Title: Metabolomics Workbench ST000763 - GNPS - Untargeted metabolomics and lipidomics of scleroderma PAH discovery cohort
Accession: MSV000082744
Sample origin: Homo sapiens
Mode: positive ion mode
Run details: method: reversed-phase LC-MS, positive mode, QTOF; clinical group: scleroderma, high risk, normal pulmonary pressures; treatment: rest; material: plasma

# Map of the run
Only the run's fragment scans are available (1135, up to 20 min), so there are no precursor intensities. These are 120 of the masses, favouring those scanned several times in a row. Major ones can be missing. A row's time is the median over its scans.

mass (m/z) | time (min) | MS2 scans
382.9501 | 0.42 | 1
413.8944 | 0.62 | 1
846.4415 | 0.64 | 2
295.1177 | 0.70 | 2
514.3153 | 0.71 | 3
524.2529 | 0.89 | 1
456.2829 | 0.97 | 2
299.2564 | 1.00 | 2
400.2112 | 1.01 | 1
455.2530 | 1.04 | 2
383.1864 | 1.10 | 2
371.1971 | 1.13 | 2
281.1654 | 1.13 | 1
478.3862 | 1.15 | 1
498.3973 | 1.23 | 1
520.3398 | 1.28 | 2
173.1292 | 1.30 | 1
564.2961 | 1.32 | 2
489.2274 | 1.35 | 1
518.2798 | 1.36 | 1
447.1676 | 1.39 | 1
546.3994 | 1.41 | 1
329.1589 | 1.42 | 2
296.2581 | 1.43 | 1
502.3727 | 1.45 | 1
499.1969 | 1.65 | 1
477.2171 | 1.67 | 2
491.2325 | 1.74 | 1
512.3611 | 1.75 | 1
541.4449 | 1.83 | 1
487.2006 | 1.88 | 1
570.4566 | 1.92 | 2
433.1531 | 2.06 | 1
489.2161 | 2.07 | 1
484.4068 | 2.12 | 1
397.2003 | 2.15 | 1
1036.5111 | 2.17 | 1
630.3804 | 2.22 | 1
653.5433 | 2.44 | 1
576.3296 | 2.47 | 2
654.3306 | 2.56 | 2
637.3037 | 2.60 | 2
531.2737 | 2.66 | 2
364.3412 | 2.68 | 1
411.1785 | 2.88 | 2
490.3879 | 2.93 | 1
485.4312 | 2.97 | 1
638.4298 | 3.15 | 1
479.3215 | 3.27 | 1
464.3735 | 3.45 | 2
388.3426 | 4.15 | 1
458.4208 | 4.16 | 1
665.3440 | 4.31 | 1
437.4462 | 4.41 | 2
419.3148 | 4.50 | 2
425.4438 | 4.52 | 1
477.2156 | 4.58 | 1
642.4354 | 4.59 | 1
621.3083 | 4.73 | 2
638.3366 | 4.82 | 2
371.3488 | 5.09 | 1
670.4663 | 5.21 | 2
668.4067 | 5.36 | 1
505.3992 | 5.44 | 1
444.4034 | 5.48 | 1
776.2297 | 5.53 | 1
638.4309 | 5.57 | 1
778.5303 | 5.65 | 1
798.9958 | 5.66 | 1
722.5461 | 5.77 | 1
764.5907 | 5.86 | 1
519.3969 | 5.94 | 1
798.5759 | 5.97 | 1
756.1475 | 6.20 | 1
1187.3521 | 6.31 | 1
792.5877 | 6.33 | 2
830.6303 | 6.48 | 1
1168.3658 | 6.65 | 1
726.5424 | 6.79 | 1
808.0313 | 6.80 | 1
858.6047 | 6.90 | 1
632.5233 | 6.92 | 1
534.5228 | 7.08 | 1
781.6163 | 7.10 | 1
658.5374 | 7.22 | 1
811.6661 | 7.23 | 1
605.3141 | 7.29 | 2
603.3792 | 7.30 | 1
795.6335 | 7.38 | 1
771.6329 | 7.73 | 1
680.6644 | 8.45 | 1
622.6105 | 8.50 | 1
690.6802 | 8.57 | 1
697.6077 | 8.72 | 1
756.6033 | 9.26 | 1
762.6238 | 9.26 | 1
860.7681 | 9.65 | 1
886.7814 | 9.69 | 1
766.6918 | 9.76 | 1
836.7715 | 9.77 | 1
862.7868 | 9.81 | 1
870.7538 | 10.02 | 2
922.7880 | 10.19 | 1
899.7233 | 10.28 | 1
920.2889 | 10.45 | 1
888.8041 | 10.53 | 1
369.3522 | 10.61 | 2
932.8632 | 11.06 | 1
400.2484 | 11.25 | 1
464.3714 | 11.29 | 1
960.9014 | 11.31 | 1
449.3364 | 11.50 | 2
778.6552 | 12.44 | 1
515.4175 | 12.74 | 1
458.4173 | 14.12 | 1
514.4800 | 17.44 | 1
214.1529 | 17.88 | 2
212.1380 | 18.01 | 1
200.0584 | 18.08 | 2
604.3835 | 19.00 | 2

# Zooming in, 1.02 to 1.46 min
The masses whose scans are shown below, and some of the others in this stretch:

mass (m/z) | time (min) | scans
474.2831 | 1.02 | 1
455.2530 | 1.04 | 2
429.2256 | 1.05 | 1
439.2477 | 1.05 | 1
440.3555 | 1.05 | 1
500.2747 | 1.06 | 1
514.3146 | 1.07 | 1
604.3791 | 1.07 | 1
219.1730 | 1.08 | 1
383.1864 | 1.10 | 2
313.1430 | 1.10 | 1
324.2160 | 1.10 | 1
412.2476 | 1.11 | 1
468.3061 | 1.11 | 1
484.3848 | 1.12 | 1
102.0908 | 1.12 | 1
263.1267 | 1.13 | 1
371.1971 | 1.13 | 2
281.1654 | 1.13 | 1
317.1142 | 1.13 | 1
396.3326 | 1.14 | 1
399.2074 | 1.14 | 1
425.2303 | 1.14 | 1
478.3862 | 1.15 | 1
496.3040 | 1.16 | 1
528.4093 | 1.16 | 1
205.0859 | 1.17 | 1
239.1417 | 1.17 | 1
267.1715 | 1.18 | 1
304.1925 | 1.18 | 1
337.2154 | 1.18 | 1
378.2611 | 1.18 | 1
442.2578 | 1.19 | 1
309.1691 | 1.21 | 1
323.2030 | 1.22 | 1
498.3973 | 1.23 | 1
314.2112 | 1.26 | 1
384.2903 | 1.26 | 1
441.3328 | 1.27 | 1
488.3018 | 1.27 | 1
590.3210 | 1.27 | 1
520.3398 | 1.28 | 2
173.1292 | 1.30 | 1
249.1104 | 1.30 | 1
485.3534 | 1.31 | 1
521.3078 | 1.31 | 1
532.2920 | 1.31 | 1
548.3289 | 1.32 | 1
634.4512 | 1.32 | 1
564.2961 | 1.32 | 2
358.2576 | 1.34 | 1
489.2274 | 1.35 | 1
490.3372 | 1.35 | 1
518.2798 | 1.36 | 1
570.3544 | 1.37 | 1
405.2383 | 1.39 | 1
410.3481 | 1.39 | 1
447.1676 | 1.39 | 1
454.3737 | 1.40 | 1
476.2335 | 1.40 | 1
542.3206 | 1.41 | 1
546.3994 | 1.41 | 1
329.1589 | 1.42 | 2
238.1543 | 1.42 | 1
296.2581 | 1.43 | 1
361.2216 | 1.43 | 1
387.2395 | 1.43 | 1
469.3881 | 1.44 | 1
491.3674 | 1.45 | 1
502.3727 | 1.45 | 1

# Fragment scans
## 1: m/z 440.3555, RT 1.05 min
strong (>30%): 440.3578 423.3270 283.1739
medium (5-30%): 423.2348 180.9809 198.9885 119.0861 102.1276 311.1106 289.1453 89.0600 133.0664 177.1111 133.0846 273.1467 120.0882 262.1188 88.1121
Best ion formula, uncertain: C22H50NO7+. A better scan would help confirm this.

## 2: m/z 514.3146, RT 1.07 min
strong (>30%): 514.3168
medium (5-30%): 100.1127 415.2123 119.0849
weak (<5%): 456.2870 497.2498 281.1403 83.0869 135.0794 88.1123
Best ion formula, uncertain: C30H44NO6+. Confidence 0.81.
Fragment ions:
  88.1123 C5H14N+
  100.1127 C6H14N+
  119.0849 C9H11+
  135.0794 C9H11O+
  415.2123 C24H31O6+ (loss of C6H13N)
  456.2870 C28H40O5+•
  514.3168 C30H44NO6+ (precursor)

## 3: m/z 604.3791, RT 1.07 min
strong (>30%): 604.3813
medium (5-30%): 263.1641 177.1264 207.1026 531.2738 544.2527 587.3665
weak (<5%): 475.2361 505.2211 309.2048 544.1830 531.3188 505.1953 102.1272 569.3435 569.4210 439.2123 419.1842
Best ion formula, uncertain: C34H54NO8+. A better scan would help confirm this. Confidence 0.70.
Fragment ions:
  177.1264 C12H17O+
  207.1026 C12H15O3+
  263.1641 C16H23O3+
  309.2048 C18H29O4+
  531.3188 C30H45NO7+•
  569.3435 C34H49O7+ (loss of H2O + NH3)
  604.3813 C34H54NO8+ (precursor)

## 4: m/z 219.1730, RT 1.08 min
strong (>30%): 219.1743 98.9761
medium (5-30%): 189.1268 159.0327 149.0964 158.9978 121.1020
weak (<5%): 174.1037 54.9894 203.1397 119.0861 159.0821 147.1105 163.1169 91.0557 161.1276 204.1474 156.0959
Best ion formula, uncertain: C15H23O+. This spectrum alone may not be enough to confirm it.

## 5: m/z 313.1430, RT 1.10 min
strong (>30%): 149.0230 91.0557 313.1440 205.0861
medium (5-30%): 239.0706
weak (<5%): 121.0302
[M+H]+ of C19H20O4; probably Benzyl butyl phthalate, CCCCOC(=O)c1ccccc1C(=O)OCc1ccccc1 or a near isomer. Confidence 0.81. Likely class: Benzene and substituted derivatives.
Fragment ions:
  149.0230 C8H5O3+
  205.0861 C12H13O3+
  239.0706 C15H11O3+ (loss of C4H10O)
  313.1440 C19H21O4+ (precursor)
Possible structures for C19H20O4 [M+H]+ (probability):
  Benzyl butyl phthalate, CCCCOC(=O)c1ccccc1C(=O)OCc1ccccc1, p=45%
  other, p=55%

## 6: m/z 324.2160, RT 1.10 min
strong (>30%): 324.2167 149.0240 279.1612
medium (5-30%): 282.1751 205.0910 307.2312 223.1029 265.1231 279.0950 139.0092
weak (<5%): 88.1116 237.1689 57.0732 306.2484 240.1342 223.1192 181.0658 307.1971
Best ion formula, uncertain: C18H30NO4+.

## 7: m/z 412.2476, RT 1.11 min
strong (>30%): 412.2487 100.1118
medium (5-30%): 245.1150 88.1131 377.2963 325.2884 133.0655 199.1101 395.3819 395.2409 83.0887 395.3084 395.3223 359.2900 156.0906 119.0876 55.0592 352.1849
Fragments with one fitting formula: 100.1118 C6H14N+, 88.1131 C5H14N+. No confident formula. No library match.

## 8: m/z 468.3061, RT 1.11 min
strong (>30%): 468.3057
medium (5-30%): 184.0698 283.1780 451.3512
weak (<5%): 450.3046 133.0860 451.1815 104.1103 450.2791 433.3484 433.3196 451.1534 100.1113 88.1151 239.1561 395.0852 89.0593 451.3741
Best ion formula, uncertain: C22H47NO7P+.

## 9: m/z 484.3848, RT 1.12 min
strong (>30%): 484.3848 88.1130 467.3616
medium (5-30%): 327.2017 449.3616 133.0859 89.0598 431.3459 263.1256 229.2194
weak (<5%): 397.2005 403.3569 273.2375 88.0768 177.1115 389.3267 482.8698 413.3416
Best ion formula, uncertain: C24H54NO8+. This spectrum alone may not be enough to confirm it. Confidence 0.60.
Fragment ions:
  89.0598 C4H9O2+
  133.0859 C6H13O3+
  177.1115 C8H17O4+
  327.2017 C14H31O8+
  484.3848 C24H54NO8+ (precursor)

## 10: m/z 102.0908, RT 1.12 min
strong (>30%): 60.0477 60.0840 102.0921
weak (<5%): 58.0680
Best ion formula, uncertain: C5H12NO+.

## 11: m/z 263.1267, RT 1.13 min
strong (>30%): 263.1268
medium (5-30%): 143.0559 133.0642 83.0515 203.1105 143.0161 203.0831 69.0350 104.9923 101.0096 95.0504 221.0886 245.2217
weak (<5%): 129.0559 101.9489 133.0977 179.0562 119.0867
Best ion formula, uncertain: C15H19O4+.

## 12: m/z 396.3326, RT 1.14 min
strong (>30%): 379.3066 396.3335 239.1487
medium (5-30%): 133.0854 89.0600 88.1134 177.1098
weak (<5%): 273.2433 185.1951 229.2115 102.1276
Tentatively 2-[2-[2-[2-(2-decoxyethoxy)ethoxy]ethoxy]ethoxy]ethanol, CCCCCCCCCCOCCOCCOCCOCCOCCO or a related isomer (C20H42O6, [M+NH4]+). Confidence 0.50. Likely class: Organooxygen compounds.
Fragment ions:
  89.0600 C4H9O2+
  133.0854 C6H13O3+
  239.1487 C10H23O6+
  379.3066 C20H43O6+ (loss of NH3)
  396.3335 C20H46NO6+ (precursor)
Possible structures for C20H42O6 [M+NH4]+ (probability):
  2-[2-[2-[2-(2-decoxyethoxy)ethoxy]ethoxy]ethoxy]ethanol, CCCCCCCCCCOCCOCCOCCOCCOCCO, p=35%
  CC(C)CCCCCCCOCCOCCOCCOCCOCCO, p=11%
  CCCCCCC(C)CCOCCOCCOCCOCCOCCO, p=5%
  CCCCC(C)CCCCOCCOCCOCCOCCOCCO, p=5%
  CCCCCCCC(C)COCCOCCOCCOCCOCCO, p=5%
  other, p=39%

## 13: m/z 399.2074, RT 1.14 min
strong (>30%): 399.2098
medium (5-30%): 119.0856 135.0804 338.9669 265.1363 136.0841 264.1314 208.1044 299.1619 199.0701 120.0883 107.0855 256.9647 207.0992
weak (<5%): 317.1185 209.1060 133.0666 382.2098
Fragments with one fitting formula: 119.0856 C9H11+, 107.0855 C8H11+. No confident formula. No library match.

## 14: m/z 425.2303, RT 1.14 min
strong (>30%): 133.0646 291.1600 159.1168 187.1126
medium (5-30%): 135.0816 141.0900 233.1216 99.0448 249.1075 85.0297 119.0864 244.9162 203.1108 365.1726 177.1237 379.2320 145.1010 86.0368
Fragments with one fitting formula: 159.1168 C12H15+, 145.1010 C11H13+, 119.0864 C9H11+, 99.0448 C5H7O2+. No confident formula. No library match.

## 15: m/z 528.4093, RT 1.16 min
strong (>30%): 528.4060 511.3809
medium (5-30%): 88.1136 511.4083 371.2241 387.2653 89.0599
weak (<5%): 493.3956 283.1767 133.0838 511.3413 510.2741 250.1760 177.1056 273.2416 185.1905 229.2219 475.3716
C26H58NO9+; most likely C26H54O9 as [M+NH4]+. No structure assigned. Confidence 0.75.
Fragment ions:
  89.0599 C4H9O2+
  185.1905 C12H25O+
  273.2416 C16H33O3+
  283.1767 C12H27O7+
  511.3809 C26H55O9+ (loss of NH3)
  528.4060 C26H58NO9+ (precursor)
Possible structures for C26H54O9 [M+NH4]+ (probability):
  CCCCCCCCCCOCCOCCOCCOCCOCCOCCOCCOCCO, p=40%
  other, p=60%

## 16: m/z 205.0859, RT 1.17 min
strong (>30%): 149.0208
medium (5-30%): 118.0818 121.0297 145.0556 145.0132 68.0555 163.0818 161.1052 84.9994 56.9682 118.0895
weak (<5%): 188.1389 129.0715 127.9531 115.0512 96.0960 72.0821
Best ion formula, uncertain: C12H13O3+. A better scan would help confirm this.

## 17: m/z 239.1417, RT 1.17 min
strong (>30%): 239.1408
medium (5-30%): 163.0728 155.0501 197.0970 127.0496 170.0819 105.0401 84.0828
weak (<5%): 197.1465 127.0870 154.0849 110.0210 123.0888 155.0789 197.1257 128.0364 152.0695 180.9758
No confident formula. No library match.

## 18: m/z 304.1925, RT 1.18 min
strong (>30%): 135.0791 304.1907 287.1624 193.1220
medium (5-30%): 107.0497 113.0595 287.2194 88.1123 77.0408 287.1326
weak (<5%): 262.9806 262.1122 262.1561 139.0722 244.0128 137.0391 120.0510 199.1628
C18H26NO3+; most likely C18H22O3 as [M+NH4]+. No structure assigned. A better scan would help confirm this. Confidence 0.75.
Fragment ions:
  107.0497 C7H7O+
  113.0595 C6H9O2+
  193.1220 C12H17O2+
  287.1624 C18H23O3+ (loss of NH3)
  304.1907 C18H26NO3+ (precursor)
Possible structures for C18H22O3 [M+NH4]+ (probability):
  4-[2-[4-(2-hydroxypropoxy)phenyl]propan-2-yl]phenol, CC(O)COc1ccc(C(C)(C)c2ccc(O)cc2)cc1, p=33%
  4-[2-[4-(3-hydroxypropoxy)phenyl]propan-2-yl]phenol, CC(C)(c1ccc(O)cc1)c1ccc(OCCCO)cc1, p=3%
  other, p=64%

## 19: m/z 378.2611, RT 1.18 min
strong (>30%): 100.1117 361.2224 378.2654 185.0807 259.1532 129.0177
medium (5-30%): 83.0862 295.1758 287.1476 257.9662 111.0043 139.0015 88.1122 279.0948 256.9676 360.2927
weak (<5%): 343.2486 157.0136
C22H36NO4+; most likely C22H35NO4 as [M+H]+. No structure assigned. A better scan would help confirm this. Confidence 0.73.
Fragment ions:
  83.0862 C6H11+
  88.1122 C5H14N+
  100.1117 C6H14N+
  129.0177 C5H5O4+
  185.0807 C9H13O4+
  295.1758 C16H25NO4+•
  378.2654 C22H36NO4+ (precursor)
Possible structures for C22H35NO4 [M+H]+ (probability):
  CCCCCCCCOC(=O)c1ccccc1C(=O)OCCN(CC)CC, p=12%
  other, p=88%

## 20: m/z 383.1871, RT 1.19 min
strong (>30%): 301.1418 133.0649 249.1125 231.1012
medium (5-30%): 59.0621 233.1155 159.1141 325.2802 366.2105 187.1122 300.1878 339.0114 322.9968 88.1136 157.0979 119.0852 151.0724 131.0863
Fragments with one fitting formula: 131.0863 C10H11+, 119.0852 C9H11+. No confident formula. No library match.

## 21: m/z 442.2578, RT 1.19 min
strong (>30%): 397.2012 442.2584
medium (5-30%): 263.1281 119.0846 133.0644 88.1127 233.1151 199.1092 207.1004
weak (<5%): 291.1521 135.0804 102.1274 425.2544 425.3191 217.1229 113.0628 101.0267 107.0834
Neutral losses: C2H7N to 397.2012. Fragments with one fitting formula: 88.1127 C5H14N+. No confident formula. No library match.

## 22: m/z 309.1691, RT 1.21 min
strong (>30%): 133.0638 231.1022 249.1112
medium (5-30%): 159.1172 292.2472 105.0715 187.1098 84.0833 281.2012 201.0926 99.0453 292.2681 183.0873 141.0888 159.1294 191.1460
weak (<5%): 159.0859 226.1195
Best ion formula, uncertain: C17H25O5+. A better scan would help confirm this. Confidence 0.73.
Fragment ions:
  133.0638 C9H9O+
  159.1172 C12H15+
  231.1022 C14H15O3+
  249.1112 C14H17O4+ (loss of C3H8O)

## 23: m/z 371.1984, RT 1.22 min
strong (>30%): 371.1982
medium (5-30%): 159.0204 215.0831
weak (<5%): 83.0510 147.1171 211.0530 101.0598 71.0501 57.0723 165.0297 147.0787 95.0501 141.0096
Likely metal adduct ion. Confidence 0.51.

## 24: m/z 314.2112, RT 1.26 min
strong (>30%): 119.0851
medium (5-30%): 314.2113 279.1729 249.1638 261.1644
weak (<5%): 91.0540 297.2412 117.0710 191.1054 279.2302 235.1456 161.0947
C20H28NO2+; most likely C20H24O2 as [M+NH4]+. No structure assigned. Confidence 0.79.
Fragment ions:
  91.0540 C7H7+
  119.0851 C9H11+
  249.1638 C19H21+
  261.1644 C20H21+ (loss of 2 H2O + NH3)
  279.1729 C20H23O+ (loss of H2O + NH3)
  314.2113 C20H28NO2+ (precursor)

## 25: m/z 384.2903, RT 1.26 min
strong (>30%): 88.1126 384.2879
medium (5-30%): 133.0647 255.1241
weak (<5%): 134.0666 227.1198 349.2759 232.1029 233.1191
Tentative formulas, best first: C25H38NO2+ 0.71. The first would be C25H37NO2 as [M+H]+. Under C25H38NO2+: fragment formulas: 133.0647 C9H9O+, 88.1126 C5H14N+. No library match.

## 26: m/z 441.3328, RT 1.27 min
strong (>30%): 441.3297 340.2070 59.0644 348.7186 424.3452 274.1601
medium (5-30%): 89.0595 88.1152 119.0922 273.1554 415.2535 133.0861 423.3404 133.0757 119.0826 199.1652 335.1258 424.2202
Fragments with one fitting formula: 133.0757 C8H9N2+, 89.0595 C4H9O2+. Possible markers: 89.0595 (polyethylene glycol unit). No confident formula. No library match.

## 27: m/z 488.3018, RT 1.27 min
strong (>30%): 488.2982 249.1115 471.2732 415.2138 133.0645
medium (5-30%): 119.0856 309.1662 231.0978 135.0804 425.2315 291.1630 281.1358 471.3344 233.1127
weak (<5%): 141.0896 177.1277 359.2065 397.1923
Best ion formula, uncertain: C28H42NO6+. Confidence 0.89.
Fragment ions:
  119.0856 C9H11+
  133.0645 C9H9O+
  135.0804 C9H11O+
  177.1277 C12H17O+
  249.1115 C14H17O4+
  415.2138 C24H31O6+ (loss of C4H11N)
  425.2315 C26H33O5+
  471.2732 C28H39O6+ (loss of NH3)
  488.2982 C28H42NO6+ (precursor)

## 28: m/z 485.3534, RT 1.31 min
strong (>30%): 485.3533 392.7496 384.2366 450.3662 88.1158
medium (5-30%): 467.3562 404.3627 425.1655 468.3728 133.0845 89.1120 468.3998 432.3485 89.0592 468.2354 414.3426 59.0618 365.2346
Fragments with one fitting formula: 89.0592 C4H9O2+. Possible markers: 89.0592 (polyethylene glycol unit). No confident formula. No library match.

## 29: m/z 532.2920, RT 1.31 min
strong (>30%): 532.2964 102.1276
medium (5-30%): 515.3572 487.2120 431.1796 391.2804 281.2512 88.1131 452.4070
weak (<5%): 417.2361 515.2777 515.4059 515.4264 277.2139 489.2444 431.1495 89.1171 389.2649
Fragments with one fitting formula: 102.1276 C6H16N+, 88.1131 C5H14N+. No confident formula. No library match.

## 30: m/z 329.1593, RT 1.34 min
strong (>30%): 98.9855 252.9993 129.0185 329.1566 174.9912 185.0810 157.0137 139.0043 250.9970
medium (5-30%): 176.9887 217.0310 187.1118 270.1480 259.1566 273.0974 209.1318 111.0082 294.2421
Neutral losses: C4H8 to 273.0974. Fragments with one fitting formula: 111.0082 C5H3O3+. No confident formula. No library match.

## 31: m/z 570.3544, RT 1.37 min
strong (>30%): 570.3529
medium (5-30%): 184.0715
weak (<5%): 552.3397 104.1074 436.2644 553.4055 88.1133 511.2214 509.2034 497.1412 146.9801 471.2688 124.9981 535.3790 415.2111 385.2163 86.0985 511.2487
Best ion formula, uncertain: C30H53NO7P+. A better scan would help confirm this.

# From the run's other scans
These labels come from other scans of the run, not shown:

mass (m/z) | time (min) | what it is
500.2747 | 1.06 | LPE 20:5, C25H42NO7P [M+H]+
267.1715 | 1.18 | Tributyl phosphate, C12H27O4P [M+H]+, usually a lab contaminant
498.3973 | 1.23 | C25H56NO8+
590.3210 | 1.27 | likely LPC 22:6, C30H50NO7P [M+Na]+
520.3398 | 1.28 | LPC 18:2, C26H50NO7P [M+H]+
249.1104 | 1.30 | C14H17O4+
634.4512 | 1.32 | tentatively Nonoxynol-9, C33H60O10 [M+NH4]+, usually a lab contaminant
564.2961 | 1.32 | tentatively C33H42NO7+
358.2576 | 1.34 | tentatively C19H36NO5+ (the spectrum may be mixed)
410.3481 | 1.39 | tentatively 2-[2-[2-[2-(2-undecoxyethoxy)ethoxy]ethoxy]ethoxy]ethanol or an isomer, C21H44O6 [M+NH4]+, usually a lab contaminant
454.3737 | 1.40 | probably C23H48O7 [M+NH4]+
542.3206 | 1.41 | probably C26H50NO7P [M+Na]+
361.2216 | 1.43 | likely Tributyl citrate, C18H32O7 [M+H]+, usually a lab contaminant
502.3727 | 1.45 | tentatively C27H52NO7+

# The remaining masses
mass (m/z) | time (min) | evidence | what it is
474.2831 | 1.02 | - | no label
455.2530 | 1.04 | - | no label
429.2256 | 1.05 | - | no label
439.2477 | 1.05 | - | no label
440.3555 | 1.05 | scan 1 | tentatively C22H50NO7+
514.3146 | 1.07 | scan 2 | tentatively C30H44NO6+
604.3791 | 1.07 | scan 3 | tentatively C34H54NO8+
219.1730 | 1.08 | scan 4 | tentatively C15H23O+
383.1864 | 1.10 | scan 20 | no label
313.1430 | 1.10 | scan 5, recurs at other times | likely Benzyl butyl phthalate or an isomer, C19H20O4 [M+H]+, usually a lab contaminant (perhaps background, or a peak's tail)
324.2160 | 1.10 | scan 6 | tentatively C18H30NO4+
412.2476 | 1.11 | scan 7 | no label
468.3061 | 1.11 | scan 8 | tentatively C22H47NO7P+
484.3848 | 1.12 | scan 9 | tentatively C24H54NO8+
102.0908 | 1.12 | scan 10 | tentatively C5H12NO+
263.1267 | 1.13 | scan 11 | tentatively C15H19O4+
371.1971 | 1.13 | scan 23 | probably a metal adduct ion
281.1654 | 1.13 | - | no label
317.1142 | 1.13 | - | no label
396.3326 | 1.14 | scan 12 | tentatively 2-[2-[2-[2-(2-decoxyethoxy)ethoxy]ethoxy]ethoxy]ethanol or an isomer, C20H42O6 [M+NH4]+, usually a lab contaminant
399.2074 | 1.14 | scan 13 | no label
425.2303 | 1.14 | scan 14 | no label
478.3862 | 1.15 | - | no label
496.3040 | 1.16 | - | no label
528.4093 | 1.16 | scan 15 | probably C26H54O9 [M+NH4]+
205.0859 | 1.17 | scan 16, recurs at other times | tentatively C12H13O3+ (perhaps background, or a peak's tail)
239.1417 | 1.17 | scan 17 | no label
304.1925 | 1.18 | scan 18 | probably C18H22O3 [M+NH4]+
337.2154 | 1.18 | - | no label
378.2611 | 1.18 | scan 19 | probably C22H35NO4 [M+H]+
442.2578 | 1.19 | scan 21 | no label
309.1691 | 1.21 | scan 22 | tentatively C17H25O5+
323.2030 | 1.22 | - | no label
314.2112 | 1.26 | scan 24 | probably C20H24O2 [M+NH4]+
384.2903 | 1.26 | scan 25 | no label
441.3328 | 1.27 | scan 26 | no label
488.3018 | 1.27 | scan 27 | tentatively C28H42NO6+
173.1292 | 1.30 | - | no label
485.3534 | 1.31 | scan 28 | no label
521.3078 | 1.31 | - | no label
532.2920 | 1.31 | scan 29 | no label
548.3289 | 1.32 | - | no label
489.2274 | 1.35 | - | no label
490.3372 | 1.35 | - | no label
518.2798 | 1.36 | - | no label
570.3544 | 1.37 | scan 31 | tentatively C30H53NO7P+
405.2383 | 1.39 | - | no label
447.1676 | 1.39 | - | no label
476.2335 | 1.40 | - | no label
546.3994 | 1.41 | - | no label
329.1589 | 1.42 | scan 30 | no label
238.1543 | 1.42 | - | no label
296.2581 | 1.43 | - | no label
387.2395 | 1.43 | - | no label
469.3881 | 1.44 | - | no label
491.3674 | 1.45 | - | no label